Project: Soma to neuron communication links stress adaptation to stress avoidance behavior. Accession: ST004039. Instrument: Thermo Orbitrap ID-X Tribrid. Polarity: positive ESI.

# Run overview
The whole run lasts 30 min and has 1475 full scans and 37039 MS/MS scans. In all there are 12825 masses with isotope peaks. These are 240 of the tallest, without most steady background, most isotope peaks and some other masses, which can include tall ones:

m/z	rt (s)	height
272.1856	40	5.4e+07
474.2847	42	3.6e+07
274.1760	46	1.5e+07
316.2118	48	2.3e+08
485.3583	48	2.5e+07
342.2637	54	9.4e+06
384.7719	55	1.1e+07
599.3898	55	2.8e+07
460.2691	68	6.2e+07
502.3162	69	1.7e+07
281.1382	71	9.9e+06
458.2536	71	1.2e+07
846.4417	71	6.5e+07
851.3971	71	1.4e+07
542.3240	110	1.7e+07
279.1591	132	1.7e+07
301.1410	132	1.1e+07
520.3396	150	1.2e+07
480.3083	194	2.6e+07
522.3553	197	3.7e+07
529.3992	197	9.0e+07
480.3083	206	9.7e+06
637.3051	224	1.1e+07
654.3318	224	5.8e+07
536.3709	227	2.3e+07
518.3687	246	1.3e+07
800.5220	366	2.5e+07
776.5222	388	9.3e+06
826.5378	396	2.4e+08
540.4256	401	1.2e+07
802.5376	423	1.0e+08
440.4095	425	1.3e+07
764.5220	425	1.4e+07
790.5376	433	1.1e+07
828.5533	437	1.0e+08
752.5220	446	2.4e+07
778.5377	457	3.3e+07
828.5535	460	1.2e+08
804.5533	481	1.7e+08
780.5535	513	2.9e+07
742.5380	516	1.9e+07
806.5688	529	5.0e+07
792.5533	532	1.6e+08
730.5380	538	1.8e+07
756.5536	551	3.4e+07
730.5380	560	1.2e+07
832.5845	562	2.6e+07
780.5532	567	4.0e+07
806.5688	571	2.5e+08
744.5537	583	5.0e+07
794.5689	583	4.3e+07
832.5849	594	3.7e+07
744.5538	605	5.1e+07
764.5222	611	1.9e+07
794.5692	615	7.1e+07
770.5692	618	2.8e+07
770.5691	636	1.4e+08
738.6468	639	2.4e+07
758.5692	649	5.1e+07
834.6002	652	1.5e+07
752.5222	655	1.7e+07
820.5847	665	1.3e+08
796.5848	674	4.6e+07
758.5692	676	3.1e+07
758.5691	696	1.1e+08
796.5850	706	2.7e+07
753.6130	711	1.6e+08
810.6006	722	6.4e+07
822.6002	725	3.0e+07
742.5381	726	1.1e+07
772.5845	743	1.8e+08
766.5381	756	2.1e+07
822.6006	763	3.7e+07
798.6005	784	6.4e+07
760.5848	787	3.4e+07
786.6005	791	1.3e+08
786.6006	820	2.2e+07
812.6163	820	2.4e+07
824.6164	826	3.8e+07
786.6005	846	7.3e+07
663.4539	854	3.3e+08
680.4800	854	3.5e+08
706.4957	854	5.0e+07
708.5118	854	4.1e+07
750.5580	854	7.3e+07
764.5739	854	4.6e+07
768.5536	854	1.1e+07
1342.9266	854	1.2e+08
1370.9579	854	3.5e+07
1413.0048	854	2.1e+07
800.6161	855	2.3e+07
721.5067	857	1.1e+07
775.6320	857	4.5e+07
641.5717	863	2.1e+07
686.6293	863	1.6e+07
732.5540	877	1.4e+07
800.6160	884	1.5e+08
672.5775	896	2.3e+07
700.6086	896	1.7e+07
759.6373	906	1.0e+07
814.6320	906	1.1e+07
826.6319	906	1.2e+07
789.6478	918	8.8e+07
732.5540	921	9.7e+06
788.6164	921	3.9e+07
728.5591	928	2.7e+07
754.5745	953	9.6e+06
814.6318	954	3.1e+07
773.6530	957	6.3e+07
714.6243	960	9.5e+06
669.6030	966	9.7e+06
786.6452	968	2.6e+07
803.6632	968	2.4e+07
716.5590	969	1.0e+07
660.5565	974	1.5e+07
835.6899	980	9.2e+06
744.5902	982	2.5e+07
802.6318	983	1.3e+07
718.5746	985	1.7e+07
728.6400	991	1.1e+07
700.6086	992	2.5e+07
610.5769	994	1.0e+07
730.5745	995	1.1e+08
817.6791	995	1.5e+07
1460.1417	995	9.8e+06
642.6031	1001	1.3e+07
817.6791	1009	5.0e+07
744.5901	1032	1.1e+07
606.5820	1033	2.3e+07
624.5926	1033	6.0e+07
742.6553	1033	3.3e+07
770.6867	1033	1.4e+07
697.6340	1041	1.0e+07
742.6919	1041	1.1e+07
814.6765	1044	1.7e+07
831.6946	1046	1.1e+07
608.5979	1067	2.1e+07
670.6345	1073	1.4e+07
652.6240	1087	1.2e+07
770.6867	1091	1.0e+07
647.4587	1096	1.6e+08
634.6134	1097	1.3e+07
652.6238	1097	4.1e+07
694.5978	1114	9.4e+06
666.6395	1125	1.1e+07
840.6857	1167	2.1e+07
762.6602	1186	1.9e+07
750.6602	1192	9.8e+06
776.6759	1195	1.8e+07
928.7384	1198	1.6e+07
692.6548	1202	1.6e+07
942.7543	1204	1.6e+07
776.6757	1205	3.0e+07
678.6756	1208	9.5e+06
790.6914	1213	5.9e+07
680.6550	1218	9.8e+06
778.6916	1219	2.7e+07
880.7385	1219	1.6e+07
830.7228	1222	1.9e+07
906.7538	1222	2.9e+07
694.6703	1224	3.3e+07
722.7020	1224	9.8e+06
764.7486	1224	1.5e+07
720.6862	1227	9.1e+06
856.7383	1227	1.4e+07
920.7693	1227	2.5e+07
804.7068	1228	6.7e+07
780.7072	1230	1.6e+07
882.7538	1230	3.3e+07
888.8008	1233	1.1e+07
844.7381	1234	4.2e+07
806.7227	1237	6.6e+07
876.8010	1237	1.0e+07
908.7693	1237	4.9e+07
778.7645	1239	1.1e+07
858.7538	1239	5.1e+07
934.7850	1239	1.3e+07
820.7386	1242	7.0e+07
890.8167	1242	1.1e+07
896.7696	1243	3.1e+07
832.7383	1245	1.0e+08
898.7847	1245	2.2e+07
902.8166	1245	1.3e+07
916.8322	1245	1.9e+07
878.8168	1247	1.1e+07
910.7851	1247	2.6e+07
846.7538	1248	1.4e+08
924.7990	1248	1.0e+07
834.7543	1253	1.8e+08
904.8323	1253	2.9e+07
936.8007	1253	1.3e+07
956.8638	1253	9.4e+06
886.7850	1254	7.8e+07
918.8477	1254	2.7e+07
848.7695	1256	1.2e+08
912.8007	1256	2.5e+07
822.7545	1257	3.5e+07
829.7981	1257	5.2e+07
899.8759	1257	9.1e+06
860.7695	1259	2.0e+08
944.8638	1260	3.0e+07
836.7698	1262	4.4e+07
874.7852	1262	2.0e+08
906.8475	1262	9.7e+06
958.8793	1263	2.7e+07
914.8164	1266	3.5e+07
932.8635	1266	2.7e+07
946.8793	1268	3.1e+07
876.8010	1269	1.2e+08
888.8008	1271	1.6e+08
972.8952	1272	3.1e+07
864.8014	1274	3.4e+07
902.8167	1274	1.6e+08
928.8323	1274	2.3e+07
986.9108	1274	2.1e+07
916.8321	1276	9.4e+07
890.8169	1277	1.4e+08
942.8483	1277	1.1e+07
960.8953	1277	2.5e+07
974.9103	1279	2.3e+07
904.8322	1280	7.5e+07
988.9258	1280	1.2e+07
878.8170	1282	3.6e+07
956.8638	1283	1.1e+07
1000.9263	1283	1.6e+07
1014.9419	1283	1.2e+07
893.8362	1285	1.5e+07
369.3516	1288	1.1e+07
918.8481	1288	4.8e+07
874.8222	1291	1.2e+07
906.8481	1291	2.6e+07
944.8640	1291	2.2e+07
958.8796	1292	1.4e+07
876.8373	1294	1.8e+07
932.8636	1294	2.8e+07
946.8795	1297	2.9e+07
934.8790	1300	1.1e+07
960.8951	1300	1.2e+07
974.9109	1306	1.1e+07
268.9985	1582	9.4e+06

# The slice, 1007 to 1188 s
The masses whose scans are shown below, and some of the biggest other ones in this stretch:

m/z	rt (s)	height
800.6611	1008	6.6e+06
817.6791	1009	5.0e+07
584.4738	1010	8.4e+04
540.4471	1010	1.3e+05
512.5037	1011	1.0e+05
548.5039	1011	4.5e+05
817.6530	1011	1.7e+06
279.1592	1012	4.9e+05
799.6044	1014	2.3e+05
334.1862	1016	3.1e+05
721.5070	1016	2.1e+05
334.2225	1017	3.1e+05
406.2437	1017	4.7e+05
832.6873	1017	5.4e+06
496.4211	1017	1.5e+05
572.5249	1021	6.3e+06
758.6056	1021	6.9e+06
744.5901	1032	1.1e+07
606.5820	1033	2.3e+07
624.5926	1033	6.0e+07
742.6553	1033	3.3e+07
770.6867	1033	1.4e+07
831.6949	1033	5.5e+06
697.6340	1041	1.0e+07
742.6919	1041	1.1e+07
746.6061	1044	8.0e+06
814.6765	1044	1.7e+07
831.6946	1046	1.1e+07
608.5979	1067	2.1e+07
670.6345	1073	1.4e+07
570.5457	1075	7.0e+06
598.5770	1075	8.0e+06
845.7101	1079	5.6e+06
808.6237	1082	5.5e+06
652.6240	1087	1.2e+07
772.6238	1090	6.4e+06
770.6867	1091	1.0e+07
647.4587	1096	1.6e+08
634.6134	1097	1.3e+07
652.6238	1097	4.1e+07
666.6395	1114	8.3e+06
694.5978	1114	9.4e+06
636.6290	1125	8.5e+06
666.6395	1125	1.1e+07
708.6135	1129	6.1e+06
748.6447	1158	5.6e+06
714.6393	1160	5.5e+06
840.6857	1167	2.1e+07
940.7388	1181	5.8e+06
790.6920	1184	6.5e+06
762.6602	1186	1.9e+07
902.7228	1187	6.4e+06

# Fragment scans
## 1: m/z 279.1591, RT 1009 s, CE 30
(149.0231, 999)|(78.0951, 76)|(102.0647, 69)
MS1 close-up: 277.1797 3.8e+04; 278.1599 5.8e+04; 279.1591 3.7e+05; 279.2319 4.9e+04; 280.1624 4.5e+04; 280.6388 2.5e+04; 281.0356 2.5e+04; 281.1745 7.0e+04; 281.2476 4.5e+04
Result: Ion formula probably C16H23O4+. (p = 0.89). Class: Benzene and substituted derivatives.
Candidates for C16H22O4 [M+H]+, with the chance of each: Dibutyl phthalate, CCCCOC(=O)c1ccccc1C(=O)OCCCC, p=0.26; Diisobutyl phthalate, CC(C)COC(=O)c1ccccc1C(=O)OCC(C)C, p=0.05; Octyl hydrogen phthalate, CCCCCCCCOC(=O)c1ccccc1C(=O)O, p=0.04; MEHP, CCCCC(CC)COC(=O)c1ccccc1C(=O)O, p=0.03; something else, p=0.62
Peak assignments: m/z 149.0231 C8H5O3+

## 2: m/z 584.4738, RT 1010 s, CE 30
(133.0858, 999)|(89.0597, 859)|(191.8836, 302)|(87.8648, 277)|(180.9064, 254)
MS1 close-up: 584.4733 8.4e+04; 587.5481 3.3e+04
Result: Likely formula C30H62O9 ([M+NH4]+, ion C30H66NO9+). (p = 0.71).
Candidates for C30H62O9 [M+NH4]+, with the chance of each: CCCCCCCCCCCCCCOCCOCCOCCOCCOCCOCCOCCOCCO, p=0.29; something else, p=0.71
Peak assignments: m/z 133.0858 C6H13O3+; m/z 89.0597 C4H9O2+

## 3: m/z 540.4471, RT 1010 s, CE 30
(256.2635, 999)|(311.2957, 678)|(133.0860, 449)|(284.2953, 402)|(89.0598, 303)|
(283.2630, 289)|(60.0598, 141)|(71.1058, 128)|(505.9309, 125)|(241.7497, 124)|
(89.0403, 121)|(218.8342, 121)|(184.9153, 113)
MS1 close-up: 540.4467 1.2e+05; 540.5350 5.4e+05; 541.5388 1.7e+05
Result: Composition C28H62NO8+; not identified further. (p = 0.95) Class: Organooxygen compounds. This scan alone may not settle the call. The spectrum may be mixed.
Peak assignments: m/z 284.2953 C18H38NO+; m/z 283.2630 C18H35O2+; m/z 256.2635 C16H34NO+

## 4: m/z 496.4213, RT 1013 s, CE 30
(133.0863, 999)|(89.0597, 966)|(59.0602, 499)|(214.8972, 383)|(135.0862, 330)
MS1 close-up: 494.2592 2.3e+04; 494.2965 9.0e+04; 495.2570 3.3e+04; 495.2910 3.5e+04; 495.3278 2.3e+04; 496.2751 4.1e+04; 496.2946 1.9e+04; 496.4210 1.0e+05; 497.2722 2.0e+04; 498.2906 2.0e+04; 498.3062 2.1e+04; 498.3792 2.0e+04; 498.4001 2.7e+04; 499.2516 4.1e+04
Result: Likely formula C26H54O7 ([M+NH4]+, ion C26H58NO7+). This scan alone may not settle the call. (p = 0.85).
Candidates for C26H54O7 [M+NH4]+, with the chance of each: 3,6,9,12,15,18-Hexaoxadotriacontan-1-ol, CCCCCCCCCCCCCCOCCOCCOCCOCCOCCOCCO, p=0.28; CCCCCCCCCCCCC(C)OCCOCCOCCOCCOCCOCCO (in silico), p=0.05; something else, p=0.67

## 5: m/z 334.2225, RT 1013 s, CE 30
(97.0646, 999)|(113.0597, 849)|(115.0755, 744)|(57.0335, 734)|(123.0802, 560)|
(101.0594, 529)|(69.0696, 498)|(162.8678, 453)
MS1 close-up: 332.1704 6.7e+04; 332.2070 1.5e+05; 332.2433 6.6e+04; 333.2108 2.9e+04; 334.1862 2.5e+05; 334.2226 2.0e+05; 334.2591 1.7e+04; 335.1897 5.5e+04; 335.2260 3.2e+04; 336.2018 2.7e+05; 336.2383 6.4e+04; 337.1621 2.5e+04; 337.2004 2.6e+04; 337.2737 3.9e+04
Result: Ion formula probably C16H32NO6+. (p = 0.71) The spectrum may be mixed.
Peak assignments: m/z 123.0802 C8H11O+; m/z 115.0755 C6H11O2+; m/z 113.0597 C6H9O2+; m/z 101.0594 C5H9O2+; m/z 97.0646 C6H9O+; m/z 69.0696 C5H9+; m/z 57.0335 C3H5O+

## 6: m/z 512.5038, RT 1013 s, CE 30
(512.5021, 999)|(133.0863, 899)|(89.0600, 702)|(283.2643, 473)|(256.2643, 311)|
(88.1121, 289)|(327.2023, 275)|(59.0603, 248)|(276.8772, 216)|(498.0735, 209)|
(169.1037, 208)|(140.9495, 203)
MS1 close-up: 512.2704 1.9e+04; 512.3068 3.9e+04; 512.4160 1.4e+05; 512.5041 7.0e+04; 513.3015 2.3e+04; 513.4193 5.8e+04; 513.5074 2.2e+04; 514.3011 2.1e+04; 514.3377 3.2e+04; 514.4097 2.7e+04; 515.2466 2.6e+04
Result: Low-mass fragments fit 89.0600 C4H9O2+, 88.1121 C5H14N+, 59.0603 C2H7N2+. Commonly read as 89.0600 (polyethylene glycol unit), though other structures fit. No formula scored well. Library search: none. The spectrum may be mixed.

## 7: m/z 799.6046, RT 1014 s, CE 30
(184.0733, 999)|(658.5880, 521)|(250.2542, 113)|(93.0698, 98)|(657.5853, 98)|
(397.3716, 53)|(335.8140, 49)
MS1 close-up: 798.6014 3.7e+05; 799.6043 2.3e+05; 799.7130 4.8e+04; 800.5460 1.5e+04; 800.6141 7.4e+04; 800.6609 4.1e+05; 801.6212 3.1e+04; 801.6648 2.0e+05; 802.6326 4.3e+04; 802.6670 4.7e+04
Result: Composition C45H85NO8P+; not identified further. The selected precursor is its M+1 isotope peak. (p = 0.92)

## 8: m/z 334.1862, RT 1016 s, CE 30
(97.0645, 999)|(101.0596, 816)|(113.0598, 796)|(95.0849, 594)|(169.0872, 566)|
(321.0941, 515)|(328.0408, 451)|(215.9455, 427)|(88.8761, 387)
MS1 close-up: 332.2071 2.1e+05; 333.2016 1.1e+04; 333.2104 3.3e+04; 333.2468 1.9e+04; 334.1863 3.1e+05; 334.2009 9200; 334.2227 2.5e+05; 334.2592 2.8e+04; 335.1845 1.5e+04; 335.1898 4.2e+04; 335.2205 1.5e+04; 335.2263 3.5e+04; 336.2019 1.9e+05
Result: Composition C15H28NO7+; not identified further. This scan alone may not settle the call. (p = 0.96).
Peak assignments: m/z 113.0598 C6H9O2+; m/z 101.0596 C5H9O2+; m/z 97.0645 C6H9O+; m/z 95.0849 C7H11+

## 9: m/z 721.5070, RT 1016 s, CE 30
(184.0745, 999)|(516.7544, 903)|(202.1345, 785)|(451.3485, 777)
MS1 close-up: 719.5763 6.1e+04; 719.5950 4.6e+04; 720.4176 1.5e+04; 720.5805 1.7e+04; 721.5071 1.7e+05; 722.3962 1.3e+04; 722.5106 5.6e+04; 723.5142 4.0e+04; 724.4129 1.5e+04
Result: Ion formula probably C44H70N2O4P+. Another ion of the same compound would help confirm this. (p = 0.52)

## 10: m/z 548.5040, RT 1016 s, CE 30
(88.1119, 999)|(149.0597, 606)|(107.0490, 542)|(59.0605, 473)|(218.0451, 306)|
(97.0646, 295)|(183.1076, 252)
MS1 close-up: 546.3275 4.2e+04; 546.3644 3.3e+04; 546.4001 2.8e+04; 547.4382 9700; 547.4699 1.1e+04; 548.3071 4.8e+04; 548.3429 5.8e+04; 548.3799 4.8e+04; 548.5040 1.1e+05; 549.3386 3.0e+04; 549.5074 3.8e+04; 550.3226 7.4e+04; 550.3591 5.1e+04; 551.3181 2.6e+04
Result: Composition C35H66NO3+; not identified further. This scan alone may not settle the call. (p = 0.97) The spectrum may be mixed.
Peak assignments: m/z 149.0597 C9H9O2+; m/z 107.0490 C7H7O+; m/z 97.0646 C6H9O+

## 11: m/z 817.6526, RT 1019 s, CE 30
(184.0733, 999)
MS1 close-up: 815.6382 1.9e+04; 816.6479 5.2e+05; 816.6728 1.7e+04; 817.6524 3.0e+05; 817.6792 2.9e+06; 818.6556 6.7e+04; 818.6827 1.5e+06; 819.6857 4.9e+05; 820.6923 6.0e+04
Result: [M+H]+ of PC 38:1, C46H90NO8P. The selected precursor is its M+1 isotope peak. (p = 0.92) The spectrum may be mixed.

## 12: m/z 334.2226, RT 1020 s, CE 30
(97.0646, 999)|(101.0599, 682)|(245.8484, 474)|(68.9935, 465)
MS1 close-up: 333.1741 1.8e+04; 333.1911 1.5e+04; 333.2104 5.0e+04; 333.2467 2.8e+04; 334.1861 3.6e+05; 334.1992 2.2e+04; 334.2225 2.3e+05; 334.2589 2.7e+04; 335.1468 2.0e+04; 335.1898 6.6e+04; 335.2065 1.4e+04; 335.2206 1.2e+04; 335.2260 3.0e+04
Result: Composition C16H32NO6+; not identified further. This scan alone may not settle the call. (p = 0.93) The spectrum may be mixed.
Peak assignments: m/z 101.0599 C5H9O2+; m/z 97.0646 C6H9O+

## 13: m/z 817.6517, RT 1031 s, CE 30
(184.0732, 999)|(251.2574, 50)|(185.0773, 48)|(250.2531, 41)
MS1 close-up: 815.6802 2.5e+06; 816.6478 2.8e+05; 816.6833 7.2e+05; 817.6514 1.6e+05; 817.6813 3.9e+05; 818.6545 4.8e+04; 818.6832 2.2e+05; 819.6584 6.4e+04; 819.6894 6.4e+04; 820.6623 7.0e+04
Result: Probably PC 38:1, C46H90NO8P, as [M+H]+. The selected precursor is its M+1 isotope peak. (p = 0.88) The spectrum may be mixed.

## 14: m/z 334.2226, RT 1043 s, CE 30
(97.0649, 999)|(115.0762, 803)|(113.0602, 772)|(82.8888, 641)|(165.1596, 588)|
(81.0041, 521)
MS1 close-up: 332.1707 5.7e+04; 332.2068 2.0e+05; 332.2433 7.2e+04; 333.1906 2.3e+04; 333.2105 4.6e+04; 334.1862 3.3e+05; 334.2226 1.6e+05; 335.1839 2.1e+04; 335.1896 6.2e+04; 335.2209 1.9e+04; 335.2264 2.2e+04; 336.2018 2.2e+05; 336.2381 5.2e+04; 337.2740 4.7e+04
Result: Composition C16H32NO6+; not identified further. This scan alone may not settle the call. The spectrum may be mixed.

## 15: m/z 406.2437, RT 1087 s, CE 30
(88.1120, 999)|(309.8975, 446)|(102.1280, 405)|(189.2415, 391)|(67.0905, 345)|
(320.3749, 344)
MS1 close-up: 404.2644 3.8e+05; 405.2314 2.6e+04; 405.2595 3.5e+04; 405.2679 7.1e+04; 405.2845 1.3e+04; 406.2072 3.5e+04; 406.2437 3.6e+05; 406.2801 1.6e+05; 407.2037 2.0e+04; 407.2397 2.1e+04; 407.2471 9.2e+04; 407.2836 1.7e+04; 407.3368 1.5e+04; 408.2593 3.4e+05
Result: Ion formula probably C19H36NO8+. This scan alone may not settle the call. Much of the strong signal is not assigned to this ion.

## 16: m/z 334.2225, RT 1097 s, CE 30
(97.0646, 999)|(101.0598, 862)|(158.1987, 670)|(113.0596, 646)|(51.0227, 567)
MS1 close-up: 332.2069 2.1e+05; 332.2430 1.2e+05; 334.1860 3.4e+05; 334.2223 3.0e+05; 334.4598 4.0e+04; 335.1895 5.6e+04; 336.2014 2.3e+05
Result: Composition C16H32NO6+; not identified further. This scan alone may not settle the call. (p = 0.93) The spectrum may be mixed.
Peak assignments: m/z 113.0596 C6H9O2+; m/z 101.0598 C5H9O2+; m/z 97.0646 C6H9O+; m/z 51.0227 C4H3+

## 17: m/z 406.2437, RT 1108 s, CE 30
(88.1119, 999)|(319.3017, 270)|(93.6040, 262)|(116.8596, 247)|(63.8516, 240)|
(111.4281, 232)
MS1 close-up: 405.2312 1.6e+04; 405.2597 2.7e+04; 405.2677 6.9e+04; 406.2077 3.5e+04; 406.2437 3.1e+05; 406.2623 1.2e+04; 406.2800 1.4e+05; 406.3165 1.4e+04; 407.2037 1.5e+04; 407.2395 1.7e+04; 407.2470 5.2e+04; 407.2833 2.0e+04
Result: Ion formula probably C19H36NO8+. Another ion of the same compound would help confirm this. Much of the strong signal is not assigned to this ion.

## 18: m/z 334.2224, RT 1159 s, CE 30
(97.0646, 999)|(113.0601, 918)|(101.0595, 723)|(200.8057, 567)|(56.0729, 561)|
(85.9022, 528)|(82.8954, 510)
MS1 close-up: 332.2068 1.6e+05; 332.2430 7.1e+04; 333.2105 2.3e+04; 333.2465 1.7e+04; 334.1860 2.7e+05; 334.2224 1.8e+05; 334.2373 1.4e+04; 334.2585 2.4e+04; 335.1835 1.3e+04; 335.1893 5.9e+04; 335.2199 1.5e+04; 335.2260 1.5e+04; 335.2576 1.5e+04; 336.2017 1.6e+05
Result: Composition C16H32NO6+; not identified further. This scan alone may not settle the call. (p = 0.93) The spectrum may be mixed.
Peak assignments: m/z 113.0601 C6H9O2+; m/z 101.0595 C5H9O2+; m/z 97.0646 C6H9O+

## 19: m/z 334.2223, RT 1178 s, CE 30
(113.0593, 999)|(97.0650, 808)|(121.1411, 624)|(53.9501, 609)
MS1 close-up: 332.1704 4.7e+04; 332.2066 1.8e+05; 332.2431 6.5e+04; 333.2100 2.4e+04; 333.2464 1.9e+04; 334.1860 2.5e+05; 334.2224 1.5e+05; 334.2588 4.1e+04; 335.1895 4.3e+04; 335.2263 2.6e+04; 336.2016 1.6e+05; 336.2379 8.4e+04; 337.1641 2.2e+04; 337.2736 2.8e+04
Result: Composition C16H32NO6+; not identified further. (p = 0.91).
Peak assignments: m/z 113.0593 C6H9O2+; m/z 97.0650 C6H9O+

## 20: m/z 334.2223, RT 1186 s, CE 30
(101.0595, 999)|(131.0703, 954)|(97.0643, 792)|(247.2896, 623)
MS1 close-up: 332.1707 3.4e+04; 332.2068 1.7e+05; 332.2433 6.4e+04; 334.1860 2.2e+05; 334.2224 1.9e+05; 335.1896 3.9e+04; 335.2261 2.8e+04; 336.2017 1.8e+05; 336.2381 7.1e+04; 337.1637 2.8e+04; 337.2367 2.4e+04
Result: Composition C16H32NO6+; not identified further. (p = 0.91).
Peak assignments: m/z 131.0703 C6H11O3+; m/z 101.0595 C5H9O2+; m/z 97.0643 C6H9O+

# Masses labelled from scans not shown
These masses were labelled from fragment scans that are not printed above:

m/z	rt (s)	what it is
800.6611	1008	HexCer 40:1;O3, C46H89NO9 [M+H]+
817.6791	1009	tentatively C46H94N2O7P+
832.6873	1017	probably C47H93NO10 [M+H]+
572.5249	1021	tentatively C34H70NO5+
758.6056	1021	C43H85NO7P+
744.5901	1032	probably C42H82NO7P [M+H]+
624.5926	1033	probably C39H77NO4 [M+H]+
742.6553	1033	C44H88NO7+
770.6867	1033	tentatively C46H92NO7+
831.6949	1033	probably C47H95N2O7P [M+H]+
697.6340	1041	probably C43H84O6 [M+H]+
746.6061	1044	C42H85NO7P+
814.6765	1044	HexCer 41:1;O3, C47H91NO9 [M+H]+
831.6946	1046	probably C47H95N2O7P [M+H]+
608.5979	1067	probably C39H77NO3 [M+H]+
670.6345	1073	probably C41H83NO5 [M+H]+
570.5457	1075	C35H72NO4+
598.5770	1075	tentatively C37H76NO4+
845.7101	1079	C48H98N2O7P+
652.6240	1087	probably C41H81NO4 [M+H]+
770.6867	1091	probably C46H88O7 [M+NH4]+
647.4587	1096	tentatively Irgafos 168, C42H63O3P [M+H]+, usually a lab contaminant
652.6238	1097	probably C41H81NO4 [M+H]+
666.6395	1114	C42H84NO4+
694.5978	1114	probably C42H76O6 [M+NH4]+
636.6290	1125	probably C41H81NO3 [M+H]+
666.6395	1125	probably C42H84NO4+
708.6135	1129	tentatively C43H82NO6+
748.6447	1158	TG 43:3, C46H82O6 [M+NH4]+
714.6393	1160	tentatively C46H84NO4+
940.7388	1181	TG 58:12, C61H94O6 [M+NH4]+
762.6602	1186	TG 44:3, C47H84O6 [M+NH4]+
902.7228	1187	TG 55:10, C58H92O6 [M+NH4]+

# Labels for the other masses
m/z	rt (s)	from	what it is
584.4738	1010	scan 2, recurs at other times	probably C30H62O9 [M+NH4]+ (perhaps background, or a peak's tail)
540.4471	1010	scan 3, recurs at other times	probably C28H62NO8+ (the spectrum may be mixed) (perhaps background, or a peak's tail)
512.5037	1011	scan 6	unlabelled
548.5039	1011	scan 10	probably C35H66NO3+ (the spectrum may be mixed)
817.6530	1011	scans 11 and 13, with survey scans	probably an isotope peak of 816.6478
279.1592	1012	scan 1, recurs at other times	tentatively C16H23O4+ (perhaps background, or a peak's tail)
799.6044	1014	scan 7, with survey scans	probably an isotope peak of 798.6014
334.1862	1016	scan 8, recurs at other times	probably C15H28NO7+ (perhaps background, or a peak's tail)
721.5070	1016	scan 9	tentatively C44H70N2O4P+
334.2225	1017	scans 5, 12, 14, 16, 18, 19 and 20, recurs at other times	tentatively C16H32NO6+ (the spectrum may be mixed) (perhaps background, or a peak's tail)
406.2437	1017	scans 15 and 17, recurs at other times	tentatively C19H36NO8+ (the spectrum may be mixed) (perhaps background, or a peak's tail)
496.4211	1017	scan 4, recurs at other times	probably C26H54O7 [M+NH4]+ (perhaps background, or a peak's tail)
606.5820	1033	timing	probably [M+H-H2O]+ of the molecule that gives 624.5926 (C39H77NO4)
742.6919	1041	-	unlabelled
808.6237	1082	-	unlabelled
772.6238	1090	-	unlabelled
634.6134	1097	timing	probably [M+H-H2O]+ of the molecule that gives 652.6238 (C41H81NO4)
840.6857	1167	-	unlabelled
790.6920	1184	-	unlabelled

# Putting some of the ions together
- At 1033 s, 2 masses probably come from one molecule, C39H77NO4: 624.5926 [M+H]+ and 606.5820 [M+H-H2O]+.
- At 1097 s, 2 masses probably come from one molecule, C41H81NO4: 652.6238 [M+H]+ and 634.6134 [M+H-H2O]+.